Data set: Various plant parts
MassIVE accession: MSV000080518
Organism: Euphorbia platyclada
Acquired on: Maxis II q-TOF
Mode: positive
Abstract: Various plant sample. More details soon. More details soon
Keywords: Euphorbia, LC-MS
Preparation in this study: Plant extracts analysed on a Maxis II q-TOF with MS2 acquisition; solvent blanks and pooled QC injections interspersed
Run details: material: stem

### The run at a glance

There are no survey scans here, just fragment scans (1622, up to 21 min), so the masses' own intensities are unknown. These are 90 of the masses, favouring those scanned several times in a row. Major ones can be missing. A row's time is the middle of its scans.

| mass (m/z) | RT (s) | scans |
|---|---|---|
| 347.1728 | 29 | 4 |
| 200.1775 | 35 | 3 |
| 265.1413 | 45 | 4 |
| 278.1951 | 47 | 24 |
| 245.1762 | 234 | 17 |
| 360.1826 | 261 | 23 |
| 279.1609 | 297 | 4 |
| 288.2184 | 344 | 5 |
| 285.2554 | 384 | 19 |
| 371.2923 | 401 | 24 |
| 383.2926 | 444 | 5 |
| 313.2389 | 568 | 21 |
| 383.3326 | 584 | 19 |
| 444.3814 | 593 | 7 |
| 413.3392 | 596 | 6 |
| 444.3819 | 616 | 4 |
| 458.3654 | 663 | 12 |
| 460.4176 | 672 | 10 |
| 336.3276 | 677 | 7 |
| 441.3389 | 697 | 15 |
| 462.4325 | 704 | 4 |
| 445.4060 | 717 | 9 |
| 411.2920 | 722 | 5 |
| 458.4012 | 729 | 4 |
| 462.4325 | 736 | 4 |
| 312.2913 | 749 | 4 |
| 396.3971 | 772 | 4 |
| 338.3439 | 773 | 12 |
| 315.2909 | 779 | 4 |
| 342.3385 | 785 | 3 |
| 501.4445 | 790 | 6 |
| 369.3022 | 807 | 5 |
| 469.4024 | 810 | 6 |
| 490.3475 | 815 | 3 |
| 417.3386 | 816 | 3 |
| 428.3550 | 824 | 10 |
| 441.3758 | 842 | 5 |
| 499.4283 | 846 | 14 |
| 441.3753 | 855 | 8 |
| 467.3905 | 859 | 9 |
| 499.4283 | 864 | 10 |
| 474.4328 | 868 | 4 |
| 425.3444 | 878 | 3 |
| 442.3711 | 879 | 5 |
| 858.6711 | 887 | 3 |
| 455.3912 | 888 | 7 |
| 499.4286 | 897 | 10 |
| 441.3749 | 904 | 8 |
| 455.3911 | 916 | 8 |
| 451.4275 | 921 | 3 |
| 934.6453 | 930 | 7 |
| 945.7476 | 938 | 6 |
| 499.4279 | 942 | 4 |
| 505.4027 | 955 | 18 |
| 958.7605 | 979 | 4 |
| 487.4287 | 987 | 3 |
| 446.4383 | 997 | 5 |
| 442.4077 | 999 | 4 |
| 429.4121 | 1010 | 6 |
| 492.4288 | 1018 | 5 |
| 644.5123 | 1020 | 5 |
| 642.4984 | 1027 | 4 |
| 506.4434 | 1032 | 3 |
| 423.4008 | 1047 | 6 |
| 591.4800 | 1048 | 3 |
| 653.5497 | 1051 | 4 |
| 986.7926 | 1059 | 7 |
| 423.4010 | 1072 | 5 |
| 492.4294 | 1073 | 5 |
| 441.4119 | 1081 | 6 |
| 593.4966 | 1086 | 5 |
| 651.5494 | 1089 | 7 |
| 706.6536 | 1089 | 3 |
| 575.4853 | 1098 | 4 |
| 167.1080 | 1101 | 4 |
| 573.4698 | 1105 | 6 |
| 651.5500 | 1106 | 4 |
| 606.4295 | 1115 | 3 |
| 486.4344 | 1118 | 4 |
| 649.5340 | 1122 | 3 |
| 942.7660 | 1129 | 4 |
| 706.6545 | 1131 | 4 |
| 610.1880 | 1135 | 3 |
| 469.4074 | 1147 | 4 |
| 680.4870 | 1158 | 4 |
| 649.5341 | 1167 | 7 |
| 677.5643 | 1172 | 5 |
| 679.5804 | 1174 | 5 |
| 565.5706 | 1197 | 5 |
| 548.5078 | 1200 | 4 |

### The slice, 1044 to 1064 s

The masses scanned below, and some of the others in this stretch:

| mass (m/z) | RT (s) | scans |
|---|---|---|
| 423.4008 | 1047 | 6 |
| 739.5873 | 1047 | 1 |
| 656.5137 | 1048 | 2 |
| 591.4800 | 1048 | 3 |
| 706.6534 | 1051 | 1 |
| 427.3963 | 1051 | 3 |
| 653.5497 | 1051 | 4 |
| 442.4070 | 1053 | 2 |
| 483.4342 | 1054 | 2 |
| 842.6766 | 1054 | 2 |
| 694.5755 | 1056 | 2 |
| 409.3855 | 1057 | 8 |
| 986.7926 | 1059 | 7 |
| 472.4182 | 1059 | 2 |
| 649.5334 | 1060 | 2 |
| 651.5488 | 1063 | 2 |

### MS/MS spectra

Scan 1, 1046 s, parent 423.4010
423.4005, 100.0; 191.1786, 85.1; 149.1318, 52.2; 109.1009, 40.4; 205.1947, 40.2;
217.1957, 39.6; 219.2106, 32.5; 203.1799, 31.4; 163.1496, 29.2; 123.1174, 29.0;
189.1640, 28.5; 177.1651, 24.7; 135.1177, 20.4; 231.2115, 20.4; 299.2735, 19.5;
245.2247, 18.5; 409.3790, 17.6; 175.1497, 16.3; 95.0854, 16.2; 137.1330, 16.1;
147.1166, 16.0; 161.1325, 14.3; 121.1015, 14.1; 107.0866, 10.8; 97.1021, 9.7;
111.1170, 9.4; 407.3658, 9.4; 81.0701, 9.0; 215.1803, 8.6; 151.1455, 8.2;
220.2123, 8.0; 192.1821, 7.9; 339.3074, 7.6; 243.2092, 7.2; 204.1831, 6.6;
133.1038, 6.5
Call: Tentative composition C31H51+. This scan alone may not settle the call.
Assigned peaks: m/z 81.0701 C6H9+; m/z 95.0854 C7H11+; m/z 97.1021 C7H13+; m/z 107.0866 C8H11+; m/z 109.1009 C8H13+; m/z 111.1170 C8H15+; m/z 137.1330 C10H17+; m/z 147.1166 C11H15+; m/z 161.1325 C12H17+; m/z 175.1497 C13H19+; m/z 177.1651 C13H21+; m/z 189.1640 C14H21+; m/z 205.1947 C15H25+; m/z 215.1803 C16H23+; m/z 217.1957 C16H25+; m/z 219.2106 C16H27+; m/z 231.2115 C17H27+ (C14H24 lost); m/z 243.2092 C18H27+ (C13H24 lost); m/z 245.2247 C18H29+ (C13H22 lost); m/z 299.2735 C22H35+ (C9H16 lost); m/z 339.3074 C25H39+ (C6H12 lost); m/z 407.3658 C30H47+ (CH4 lost); m/z 409.3790 C30H49+ (CH2 lost); m/z 423.4005 C31H51+ (precursor)

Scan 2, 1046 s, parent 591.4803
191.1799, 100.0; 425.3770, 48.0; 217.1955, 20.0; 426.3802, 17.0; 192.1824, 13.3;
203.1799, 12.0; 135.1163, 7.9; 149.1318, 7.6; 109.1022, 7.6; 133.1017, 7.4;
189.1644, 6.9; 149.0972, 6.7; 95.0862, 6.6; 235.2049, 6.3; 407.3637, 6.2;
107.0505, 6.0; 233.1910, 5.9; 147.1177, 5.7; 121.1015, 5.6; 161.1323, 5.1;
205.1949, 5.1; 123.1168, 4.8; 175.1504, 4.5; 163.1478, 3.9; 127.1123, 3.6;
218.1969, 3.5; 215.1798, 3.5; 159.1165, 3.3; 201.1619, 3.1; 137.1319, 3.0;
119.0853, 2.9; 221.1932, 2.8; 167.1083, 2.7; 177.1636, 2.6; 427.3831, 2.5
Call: Fragments with one fitting formula: 109.1022 C8H13+, 95.0862 C7H11+.

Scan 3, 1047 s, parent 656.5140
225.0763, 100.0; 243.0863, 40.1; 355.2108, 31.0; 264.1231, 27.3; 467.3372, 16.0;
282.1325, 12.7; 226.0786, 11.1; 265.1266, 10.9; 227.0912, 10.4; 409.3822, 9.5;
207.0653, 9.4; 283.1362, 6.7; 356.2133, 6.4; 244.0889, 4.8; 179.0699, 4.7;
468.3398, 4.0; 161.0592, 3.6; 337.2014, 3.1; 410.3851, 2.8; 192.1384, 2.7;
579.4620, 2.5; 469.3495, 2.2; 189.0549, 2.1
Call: Tentative composition C37H70NO8+. Likely class: Carboxylic acids and derivatives.
Assigned peaks: m/z 179.0699 C10H11O3+; m/z 207.0653 C11H11O4+; m/z 225.0763 C11H13O5+; m/z 227.0912 C11H15O5+; m/z 243.0863 C11H15O6+; m/z 264.1231 C14H18NO4+; m/z 282.1325 C14H20NO5+; m/z 355.2108 C19H31O6+; m/z 467.3372 C27H47O6+ (C10H23NO2 lost)

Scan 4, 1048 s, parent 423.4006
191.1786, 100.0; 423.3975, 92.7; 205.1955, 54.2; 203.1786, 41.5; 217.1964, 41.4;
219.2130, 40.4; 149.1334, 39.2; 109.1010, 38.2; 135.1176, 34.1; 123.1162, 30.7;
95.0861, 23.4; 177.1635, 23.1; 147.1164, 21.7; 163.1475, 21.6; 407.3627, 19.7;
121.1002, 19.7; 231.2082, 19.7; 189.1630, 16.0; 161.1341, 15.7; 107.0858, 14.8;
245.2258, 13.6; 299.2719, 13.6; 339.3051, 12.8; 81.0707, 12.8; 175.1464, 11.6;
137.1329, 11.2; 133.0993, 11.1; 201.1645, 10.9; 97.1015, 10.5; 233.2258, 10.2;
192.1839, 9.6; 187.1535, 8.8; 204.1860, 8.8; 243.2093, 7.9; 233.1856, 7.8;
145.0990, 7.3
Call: Tentative composition C31H51+.
Assigned peaks: m/z 81.0707 C6H9+; m/z 95.0861 C7H11+; m/z 97.1015 C7H13+; m/z 107.0858 C8H11+; m/z 109.1010 C8H13+; m/z 133.0993 C10H13+; m/z 137.1329 C10H17+; m/z 147.1164 C11H15+; m/z 161.1341 C12H17+; m/z 175.1464 C13H19+; m/z 177.1635 C13H21+; m/z 189.1630 C14H21+; m/z 201.1645 C15H21+; m/z 205.1955 C15H25+; m/z 217.1964 C16H25+; m/z 219.2130 C16H27+; m/z 231.2082 C17H27+ (C14H24 lost); m/z 233.2258 C17H29+ (C14H22 lost); m/z 243.2093 C18H27+ (C13H24 lost); m/z 245.2258 C18H29+ (C13H22 lost); m/z 299.2719 C22H35+ (C9H16 lost); m/z 339.3051 C25H39+ (C6H12 lost); m/z 407.3627 C30H47+ (CH4 lost); m/z 423.3975 C31H51+ (precursor)

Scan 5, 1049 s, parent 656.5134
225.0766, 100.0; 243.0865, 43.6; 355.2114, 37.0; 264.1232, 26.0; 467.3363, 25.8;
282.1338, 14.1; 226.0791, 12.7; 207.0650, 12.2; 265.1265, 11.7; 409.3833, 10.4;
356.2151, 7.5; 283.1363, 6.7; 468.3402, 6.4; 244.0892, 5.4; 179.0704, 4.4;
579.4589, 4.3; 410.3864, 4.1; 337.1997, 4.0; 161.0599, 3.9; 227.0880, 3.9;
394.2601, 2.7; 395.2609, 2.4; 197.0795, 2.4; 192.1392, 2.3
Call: Tentative composition C37H70NO8+. Likely class: Carboxylic acids and derivatives.
Assigned peaks: m/z 179.0704 C10H11O3+; m/z 207.0650 C11H11O4+; m/z 225.0766 C11H13O5+; m/z 243.0865 C11H15O6+; m/z 264.1232 C14H18NO4+; m/z 282.1338 C14H20NO5+; m/z 337.1997 C19H29O5+; m/z 355.2114 C19H31O6+; m/z 467.3363 C27H47O6+ (C10H23NO2 lost); m/z 579.4589 C35H63O6+ (C2H7NO2 lost)

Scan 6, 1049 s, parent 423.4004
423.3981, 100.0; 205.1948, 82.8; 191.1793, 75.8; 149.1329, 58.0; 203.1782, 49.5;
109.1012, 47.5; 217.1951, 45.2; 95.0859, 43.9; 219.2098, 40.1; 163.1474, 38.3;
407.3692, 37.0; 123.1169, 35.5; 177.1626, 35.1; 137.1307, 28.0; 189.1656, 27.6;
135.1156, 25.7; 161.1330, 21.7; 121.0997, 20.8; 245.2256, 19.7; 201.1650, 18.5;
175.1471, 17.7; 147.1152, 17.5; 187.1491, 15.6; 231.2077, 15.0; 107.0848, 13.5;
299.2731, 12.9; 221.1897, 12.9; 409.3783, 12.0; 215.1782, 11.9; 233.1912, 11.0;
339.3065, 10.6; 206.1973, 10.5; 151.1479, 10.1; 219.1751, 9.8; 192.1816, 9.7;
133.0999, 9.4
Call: Tentative composition C31H51+. This scan alone may not settle the call.
Assigned peaks: m/z 95.0859 C7H11+; m/z 107.0848 C8H11+; m/z 109.1012 C8H13+; m/z 133.0999 C10H13+; m/z 137.1307 C10H17+; m/z 147.1152 C11H15+; m/z 151.1479 C11H19+; m/z 161.1330 C12H17+; m/z 175.1471 C13H19+; m/z 177.1626 C13H21+; m/z 187.1491 C14H19+; m/z 189.1656 C14H21+; m/z 201.1650 C15H21+; m/z 205.1948 C15H25+; m/z 215.1782 C16H23+; m/z 217.1951 C16H25+; m/z 219.2098 C16H27+; m/z 245.2256 C18H29+ (C13H22 lost); m/z 299.2731 C22H35+ (C9H16 lost); m/z 339.3065 C25H39+ (C6H12 lost); m/z 407.3692 C30H47+ (CH4 lost); m/z 409.3783 C30H49+ (CH2 lost); m/z 423.3981 C31H51+ (precursor)

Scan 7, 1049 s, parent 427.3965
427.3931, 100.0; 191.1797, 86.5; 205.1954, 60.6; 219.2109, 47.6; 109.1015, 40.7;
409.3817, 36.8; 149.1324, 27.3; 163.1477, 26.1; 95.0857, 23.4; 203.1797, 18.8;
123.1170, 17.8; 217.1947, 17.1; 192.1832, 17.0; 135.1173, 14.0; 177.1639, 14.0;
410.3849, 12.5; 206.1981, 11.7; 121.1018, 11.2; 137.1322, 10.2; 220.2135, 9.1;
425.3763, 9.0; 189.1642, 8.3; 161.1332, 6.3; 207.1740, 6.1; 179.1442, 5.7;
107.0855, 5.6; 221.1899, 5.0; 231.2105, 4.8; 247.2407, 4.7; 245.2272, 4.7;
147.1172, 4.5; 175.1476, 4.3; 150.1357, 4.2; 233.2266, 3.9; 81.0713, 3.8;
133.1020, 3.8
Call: C30H51O+; most likely C30H50O as [M+H]+. No structure assigned. This scan alone may not settle the call.
Assigned peaks: m/z 81.0713 C6H9+; m/z 95.0857 C7H11+; m/z 107.0855 C8H11+; m/z 109.1015 C8H13+; m/z 133.1020 C10H13+; m/z 137.1322 C10H17+; m/z 147.1172 C11H15+; m/z 161.1332 C12H17+; m/z 175.1476 C13H19+; m/z 177.1639 C13H21+; m/z 179.1442 C12H19O+; m/z 189.1642 C14H21+; m/z 205.1954 C15H25+; m/z 207.1740 C14H23O+; m/z 217.1947 C16H25+; m/z 219.2109 C16H27+; m/z 221.1899 C15H25O+; m/z 231.2105 C17H27+ (C13H24O lost); m/z 233.2266 C17H29+ (C13H22O lost); m/z 245.2272 C18H29+ (C12H22O lost); m/z 247.2407 C18H31+ (C12H20O lost); m/z 409.3817 C30H49+ (H2O lost); m/z 427.3931 C30H51O+ (precursor)

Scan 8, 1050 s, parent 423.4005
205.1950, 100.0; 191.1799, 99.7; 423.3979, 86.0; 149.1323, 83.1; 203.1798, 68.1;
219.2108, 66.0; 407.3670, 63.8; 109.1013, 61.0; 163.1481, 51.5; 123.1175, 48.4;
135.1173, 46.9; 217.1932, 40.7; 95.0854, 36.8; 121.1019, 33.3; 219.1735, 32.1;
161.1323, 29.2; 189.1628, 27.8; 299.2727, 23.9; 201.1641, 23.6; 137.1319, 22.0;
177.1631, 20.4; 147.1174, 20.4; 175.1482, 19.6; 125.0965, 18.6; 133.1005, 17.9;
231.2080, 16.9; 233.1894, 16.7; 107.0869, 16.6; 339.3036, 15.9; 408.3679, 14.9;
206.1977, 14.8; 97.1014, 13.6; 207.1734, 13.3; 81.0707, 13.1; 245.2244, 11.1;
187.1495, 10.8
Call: Tentative composition C31H51+. This scan alone may not settle the call.
Assigned peaks: m/z 81.0707 C6H9+; m/z 95.0854 C7H11+; m/z 97.1014 C7H13+; m/z 107.0869 C8H11+; m/z 109.1013 C8H13+; m/z 133.1005 C10H13+; m/z 137.1319 C10H17+; m/z 147.1174 C11H15+; m/z 161.1323 C12H17+; m/z 175.1482 C13H19+; m/z 177.1631 C13H21+; m/z 187.1495 C14H19+; m/z 189.1628 C14H21+; m/z 201.1641 C15H21+; m/z 205.1950 C15H25+; m/z 217.1932 C16H25+; m/z 219.2108 C16H27+; m/z 231.2080 C17H27+ (C14H24 lost); m/z 245.2244 C18H29+ (C13H22 lost); m/z 299.2727 C22H35+ (C9H16 lost); m/z 339.3036 C25H39+ (C6H12 lost); m/z 407.3670 C30H47+ (CH4 lost); m/z 423.3979 C31H51+ (precursor)

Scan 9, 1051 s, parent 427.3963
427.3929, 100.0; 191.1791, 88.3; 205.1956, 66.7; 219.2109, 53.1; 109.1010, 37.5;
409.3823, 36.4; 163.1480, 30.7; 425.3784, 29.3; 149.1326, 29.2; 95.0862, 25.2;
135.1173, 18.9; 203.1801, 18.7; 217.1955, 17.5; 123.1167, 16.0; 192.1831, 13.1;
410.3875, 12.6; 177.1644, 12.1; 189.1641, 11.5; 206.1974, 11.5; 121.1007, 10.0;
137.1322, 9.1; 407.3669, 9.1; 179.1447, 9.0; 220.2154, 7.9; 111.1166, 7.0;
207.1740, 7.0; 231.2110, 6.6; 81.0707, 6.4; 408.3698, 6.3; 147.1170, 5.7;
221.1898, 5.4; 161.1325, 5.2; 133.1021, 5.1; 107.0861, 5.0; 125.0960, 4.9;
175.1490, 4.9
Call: The ion is C30H51O+. This scan alone may not settle the call.
Assigned peaks: m/z 81.0707 C6H9+; m/z 95.0862 C7H11+; m/z 107.0861 C8H11+; m/z 109.1010 C8H13+; m/z 111.1166 C8H15+; m/z 125.0960 C8H13O+; m/z 133.1021 C10H13+; m/z 137.1322 C10H17+; m/z 147.1170 C11H15+; m/z 161.1325 C12H17+; m/z 175.1490 C13H19+; m/z 177.1644 C13H21+; m/z 179.1447 C12H19O+; m/z 189.1641 C14H21+; m/z 205.1956 C15H25+; m/z 207.1740 C14H23O+; m/z 217.1955 C16H25+; m/z 219.2109 C16H27+; m/z 221.1898 C15H25O+; m/z 231.2110 C17H27+ (C13H24O lost); m/z 409.3823 C30H49+ (H2O lost); m/z 427.3929 C30H51O+ (precursor)

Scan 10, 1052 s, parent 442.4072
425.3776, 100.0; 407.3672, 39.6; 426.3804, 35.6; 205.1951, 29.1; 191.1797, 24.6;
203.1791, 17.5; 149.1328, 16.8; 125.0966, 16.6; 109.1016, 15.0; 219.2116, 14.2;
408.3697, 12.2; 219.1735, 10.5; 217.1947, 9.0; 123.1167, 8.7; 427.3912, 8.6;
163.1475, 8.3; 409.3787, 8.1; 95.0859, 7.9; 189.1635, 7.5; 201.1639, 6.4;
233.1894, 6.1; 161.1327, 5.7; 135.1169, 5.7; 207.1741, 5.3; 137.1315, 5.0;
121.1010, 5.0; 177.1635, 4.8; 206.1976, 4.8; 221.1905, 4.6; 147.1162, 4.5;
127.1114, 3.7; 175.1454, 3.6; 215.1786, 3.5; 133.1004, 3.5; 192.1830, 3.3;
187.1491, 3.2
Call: C30H52NO+; most likely C30H48O as [M+NH4]+. No structure assigned. This scan alone may not settle the call.
Assigned peaks: m/z 95.0859 C7H11+; m/z 109.1016 C8H13+; m/z 125.0966 C8H13O+; m/z 137.1315 C10H17+; m/z 147.1162 C11H15+; m/z 161.1327 C12H17+; m/z 177.1635 C13H21+; m/z 189.1635 C14H21+; m/z 201.1639 C15H21+; m/z 205.1951 C15H25+; m/z 207.1741 C14H23O+; m/z 217.1947 C16H25+; m/z 219.1735 C15H23O+; m/z 219.2116 C16H27+; m/z 221.1905 C15H25O+; m/z 233.1894 C16H25O+; m/z 407.3672 C30H47+ (H2O + NH3 lost); m/z 425.3776 C30H49O+ (NH3 lost)

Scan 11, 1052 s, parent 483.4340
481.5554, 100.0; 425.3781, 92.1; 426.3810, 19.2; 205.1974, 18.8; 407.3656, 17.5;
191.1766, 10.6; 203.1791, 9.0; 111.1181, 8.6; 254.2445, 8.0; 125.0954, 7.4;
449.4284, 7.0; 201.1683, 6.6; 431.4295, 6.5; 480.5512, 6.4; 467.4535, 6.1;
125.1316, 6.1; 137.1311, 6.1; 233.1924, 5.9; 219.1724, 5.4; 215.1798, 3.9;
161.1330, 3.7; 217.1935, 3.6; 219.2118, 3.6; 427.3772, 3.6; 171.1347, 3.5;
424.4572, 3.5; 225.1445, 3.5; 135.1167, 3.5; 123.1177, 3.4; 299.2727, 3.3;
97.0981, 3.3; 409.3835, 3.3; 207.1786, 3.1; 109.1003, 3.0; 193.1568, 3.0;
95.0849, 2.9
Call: Tentative composition C32H55N2O+. This scan alone may not settle the call.

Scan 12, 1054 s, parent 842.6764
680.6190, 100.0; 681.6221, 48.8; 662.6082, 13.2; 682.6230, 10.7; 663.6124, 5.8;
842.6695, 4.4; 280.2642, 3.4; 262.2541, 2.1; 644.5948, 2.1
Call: The ion is C48H92NO10+. This scan alone may not settle the call.
Assigned peaks: m/z 662.6082 C42H80NO4+ (C6H12O6 lost); m/z 680.6190 C42H82NO5+ (C6H10O5 lost); m/z 842.6695 C48H92NO10+ (precursor)

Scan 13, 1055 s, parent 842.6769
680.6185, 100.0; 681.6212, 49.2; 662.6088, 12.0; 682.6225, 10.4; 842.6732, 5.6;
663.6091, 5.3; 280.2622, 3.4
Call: The ion is C48H92NO10+. This scan alone may not settle the call.
Assigned peaks: m/z 662.6088 C42H80NO4+ (C6H12O6 lost); m/z 663.6091 C46H79O2+; m/z 680.6185 C42H82NO5+ (C6H10O5 lost); m/z 842.6732 C48H92NO10+ (precursor)

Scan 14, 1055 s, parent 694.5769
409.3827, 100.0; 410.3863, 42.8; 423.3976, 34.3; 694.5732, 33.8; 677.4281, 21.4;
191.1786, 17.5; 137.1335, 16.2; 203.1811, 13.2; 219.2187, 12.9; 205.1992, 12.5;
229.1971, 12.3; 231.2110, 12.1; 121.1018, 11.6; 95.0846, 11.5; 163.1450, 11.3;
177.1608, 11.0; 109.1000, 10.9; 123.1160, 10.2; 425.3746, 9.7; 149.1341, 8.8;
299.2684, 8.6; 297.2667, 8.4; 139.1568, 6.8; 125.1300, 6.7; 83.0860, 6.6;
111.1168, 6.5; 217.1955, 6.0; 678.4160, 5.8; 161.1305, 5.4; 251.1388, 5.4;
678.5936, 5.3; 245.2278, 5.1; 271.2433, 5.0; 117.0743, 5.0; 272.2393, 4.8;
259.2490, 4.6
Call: Fragments with one fitting formula: 137.1335 C10H17+, 111.1168 C8H15+, 83.0860 C6H11+.

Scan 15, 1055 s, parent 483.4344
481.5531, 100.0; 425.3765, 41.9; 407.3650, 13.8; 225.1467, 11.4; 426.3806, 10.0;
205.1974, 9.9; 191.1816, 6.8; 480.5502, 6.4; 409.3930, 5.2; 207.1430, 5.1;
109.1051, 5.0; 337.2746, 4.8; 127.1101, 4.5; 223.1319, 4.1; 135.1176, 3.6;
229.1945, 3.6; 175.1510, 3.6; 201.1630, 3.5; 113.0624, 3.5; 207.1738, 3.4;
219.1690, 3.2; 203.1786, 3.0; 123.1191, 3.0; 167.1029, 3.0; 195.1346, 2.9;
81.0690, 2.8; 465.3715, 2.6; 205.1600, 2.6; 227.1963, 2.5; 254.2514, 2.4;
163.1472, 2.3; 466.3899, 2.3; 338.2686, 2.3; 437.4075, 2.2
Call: Tentative composition C32H55N2O+. This scan alone may not settle the call. Some main peaks are unassigned, so the spectrum may be mixed.

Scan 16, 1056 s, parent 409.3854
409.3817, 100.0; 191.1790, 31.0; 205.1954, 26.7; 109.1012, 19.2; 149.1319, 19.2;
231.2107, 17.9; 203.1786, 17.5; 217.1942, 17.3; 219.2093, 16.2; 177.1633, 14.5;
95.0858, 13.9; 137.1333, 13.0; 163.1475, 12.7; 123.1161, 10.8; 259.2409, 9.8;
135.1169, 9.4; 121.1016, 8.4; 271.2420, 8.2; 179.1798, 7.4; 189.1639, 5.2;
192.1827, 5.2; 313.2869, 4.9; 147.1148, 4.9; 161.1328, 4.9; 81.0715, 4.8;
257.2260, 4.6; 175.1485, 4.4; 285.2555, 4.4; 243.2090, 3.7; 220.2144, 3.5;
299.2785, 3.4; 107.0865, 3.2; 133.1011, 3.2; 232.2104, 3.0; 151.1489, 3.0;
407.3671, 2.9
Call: Tentative composition C30H49+. This scan alone may not settle the call.
Assigned peaks: m/z 81.0715 C6H9+; m/z 95.0858 C7H11+; m/z 107.0865 C8H11+; m/z 109.1012 C8H13+; m/z 133.1011 C10H13+; m/z 137.1333 C10H17+; m/z 151.1489 C11H19+; m/z 161.1328 C12H17+; m/z 175.1485 C13H19+; m/z 177.1633 C13H21+; m/z 179.1798 C13H23+; m/z 189.1639 C14H21+; m/z 205.1954 C15H25+; m/z 217.1942 C16H25+ (C14H24 lost); m/z 219.2093 C16H27+ (C14H22 lost); m/z 231.2107 C17H27+ (C13H22 lost); m/z 243.2090 C18H27+ (C12H22 lost); m/z 257.2260 C19H29+ (C11H20 lost); m/z 259.2409 C19H31+ (C11H18 lost); m/z 271.2420 C20H31+ (C10H18 lost); m/z 285.2555 C21H33+ (C9H16 lost); m/z 313.2869 C23H37+ (C7H12 lost); m/z 409.3817 C30H49+ (precursor)

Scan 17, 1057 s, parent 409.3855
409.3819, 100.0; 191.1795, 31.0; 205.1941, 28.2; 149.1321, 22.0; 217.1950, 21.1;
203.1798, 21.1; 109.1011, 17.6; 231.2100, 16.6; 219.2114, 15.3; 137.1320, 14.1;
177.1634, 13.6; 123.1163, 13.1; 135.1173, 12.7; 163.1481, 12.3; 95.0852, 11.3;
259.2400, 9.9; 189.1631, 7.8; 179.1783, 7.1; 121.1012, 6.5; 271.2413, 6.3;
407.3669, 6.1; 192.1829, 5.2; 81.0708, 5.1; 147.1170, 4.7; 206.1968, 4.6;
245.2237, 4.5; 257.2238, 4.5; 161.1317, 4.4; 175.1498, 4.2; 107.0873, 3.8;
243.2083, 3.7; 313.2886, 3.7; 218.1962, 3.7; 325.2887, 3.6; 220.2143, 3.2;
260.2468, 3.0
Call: Tentative composition C30H49+. This scan alone may not settle the call.
Assigned peaks: m/z 81.0708 C6H9+; m/z 95.0852 C7H11+; m/z 107.0873 C8H11+; m/z 109.1011 C8H13+; m/z 137.1320 C10H17+; m/z 147.1170 C11H15+; m/z 161.1317 C12H17+; m/z 175.1498 C13H19+; m/z 177.1634 C13H21+; m/z 179.1783 C13H23+; m/z 189.1631 C14H21+; m/z 205.1941 C15H25+; m/z 217.1950 C16H25+ (C14H24 lost); m/z 219.2114 C16H27+ (C14H22 lost); m/z 231.2100 C17H27+ (C13H22 lost); m/z 243.2083 C18H27+ (C12H22 lost); m/z 245.2237 C18H29+ (C12H20 lost); m/z 257.2238 C19H29+ (C11H20 lost); m/z 259.2400 C19H31+ (C11H18 lost); m/z 271.2413 C20H31+ (C10H18 lost); m/z 313.2886 C23H37+ (C7H12 lost); m/z 325.2887 C24H37+ (C6H12 lost); m/z 409.3819 C30H49+ (precursor)

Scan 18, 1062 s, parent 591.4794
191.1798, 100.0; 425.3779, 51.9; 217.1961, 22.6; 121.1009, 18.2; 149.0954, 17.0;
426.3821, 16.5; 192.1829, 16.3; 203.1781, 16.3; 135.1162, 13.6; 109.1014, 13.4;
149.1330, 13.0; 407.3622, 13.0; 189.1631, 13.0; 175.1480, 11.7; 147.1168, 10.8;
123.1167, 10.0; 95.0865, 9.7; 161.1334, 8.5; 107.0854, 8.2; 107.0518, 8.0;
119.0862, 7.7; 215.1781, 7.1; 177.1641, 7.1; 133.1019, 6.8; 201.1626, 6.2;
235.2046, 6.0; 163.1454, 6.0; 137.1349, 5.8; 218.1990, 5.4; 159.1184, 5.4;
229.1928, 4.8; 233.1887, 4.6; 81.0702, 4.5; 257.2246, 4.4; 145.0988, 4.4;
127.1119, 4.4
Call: Fragments with one fitting formula: 95.0865 C7H11+.

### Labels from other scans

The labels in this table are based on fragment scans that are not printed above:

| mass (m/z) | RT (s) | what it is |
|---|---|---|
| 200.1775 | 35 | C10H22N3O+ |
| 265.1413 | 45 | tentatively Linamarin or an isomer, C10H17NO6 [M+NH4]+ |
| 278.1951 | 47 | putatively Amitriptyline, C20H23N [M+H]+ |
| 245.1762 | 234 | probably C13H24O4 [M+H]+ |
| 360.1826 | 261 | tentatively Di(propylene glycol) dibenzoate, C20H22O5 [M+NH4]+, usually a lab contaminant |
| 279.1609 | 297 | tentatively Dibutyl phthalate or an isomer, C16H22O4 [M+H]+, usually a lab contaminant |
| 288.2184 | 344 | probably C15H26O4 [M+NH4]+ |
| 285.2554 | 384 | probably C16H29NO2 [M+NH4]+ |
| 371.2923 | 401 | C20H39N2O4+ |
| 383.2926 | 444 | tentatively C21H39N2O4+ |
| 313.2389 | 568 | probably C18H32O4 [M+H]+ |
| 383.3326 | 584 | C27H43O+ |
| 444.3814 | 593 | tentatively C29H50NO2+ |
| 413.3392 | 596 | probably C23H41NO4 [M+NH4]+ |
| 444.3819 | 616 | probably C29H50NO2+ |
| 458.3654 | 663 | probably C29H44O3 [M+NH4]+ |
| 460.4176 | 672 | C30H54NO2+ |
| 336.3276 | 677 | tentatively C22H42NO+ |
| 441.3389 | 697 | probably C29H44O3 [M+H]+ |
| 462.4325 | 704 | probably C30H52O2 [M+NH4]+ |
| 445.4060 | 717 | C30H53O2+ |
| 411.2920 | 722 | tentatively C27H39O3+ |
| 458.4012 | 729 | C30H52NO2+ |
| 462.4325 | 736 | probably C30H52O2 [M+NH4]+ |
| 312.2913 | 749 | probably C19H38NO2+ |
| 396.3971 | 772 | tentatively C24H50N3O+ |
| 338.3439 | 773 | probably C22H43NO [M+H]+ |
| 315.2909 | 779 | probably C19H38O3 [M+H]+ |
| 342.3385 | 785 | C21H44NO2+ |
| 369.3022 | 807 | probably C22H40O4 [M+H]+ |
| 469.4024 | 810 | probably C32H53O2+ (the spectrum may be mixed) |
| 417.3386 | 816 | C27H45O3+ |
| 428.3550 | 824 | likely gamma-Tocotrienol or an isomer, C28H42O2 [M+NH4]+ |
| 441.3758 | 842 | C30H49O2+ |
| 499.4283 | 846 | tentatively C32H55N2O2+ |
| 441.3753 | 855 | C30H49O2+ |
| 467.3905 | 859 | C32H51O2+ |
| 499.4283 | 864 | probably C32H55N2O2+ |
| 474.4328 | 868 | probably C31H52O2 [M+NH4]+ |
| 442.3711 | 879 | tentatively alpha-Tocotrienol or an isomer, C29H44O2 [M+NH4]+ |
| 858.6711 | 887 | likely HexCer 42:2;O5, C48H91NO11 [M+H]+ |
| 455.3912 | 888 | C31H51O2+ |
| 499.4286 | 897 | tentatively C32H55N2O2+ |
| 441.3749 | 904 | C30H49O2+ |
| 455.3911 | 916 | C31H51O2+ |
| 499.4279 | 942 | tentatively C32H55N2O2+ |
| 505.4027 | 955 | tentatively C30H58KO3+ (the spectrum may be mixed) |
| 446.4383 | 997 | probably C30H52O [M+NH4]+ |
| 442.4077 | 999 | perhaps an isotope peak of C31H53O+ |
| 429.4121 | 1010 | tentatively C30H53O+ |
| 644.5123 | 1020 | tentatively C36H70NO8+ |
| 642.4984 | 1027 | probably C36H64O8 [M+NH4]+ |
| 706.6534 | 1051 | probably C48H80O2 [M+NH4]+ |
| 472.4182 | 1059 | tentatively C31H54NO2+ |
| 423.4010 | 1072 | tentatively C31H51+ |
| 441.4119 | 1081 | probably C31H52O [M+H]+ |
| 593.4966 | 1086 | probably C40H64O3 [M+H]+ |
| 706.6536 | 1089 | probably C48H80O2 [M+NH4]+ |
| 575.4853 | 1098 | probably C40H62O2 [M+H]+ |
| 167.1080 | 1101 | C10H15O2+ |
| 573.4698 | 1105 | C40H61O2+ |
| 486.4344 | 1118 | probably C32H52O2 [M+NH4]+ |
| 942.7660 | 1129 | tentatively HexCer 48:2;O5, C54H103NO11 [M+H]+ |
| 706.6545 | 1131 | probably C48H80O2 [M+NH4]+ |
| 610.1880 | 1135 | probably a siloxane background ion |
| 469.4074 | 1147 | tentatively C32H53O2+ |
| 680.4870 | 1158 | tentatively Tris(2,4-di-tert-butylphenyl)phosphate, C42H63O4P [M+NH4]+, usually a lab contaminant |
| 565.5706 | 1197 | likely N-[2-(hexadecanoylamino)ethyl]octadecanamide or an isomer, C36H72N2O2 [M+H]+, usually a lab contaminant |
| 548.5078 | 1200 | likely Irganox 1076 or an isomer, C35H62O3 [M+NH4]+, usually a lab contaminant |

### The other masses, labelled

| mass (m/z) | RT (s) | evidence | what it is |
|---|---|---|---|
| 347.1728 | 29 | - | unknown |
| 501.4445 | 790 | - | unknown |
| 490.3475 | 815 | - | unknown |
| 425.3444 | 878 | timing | probably [M+H]+ of the molecule that gives 442.3711 (tentatively alpha-Tocotrienol or an isomer) |
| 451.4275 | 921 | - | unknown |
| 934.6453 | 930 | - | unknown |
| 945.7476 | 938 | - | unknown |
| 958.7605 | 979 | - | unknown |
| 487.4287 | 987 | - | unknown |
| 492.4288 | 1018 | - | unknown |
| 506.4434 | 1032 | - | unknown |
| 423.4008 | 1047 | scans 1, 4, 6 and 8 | tentatively C31H51+ |
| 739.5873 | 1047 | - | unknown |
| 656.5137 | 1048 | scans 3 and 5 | tentatively C37H70NO8+ |
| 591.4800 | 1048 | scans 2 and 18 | unknown |
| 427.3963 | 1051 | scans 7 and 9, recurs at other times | probably C30H50O [M+H]+ (perhaps background, or a peak's tail) |
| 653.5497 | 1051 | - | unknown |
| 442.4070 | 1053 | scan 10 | probably C30H48O [M+NH4]+ |
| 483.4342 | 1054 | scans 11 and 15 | tentatively C32H55N2O+ |
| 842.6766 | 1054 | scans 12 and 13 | probably C48H92NO10+ |
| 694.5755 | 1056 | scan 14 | unknown |
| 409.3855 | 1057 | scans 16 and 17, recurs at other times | tentatively C30H49+ (perhaps background, or a peak's tail) |
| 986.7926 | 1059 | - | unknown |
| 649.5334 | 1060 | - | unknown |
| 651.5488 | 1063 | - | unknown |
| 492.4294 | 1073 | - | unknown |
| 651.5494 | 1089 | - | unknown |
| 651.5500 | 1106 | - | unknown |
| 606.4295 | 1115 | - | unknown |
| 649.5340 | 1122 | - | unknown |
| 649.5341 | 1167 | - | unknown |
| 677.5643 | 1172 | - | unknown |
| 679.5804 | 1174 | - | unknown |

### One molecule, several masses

- At 879 s, 2 masses probably come from one molecule, tentatively alpha-Tocotrienol or an isomer (C29H44O2): 442.3711 [M+NH4]+ and 425.3444 [M+H]+.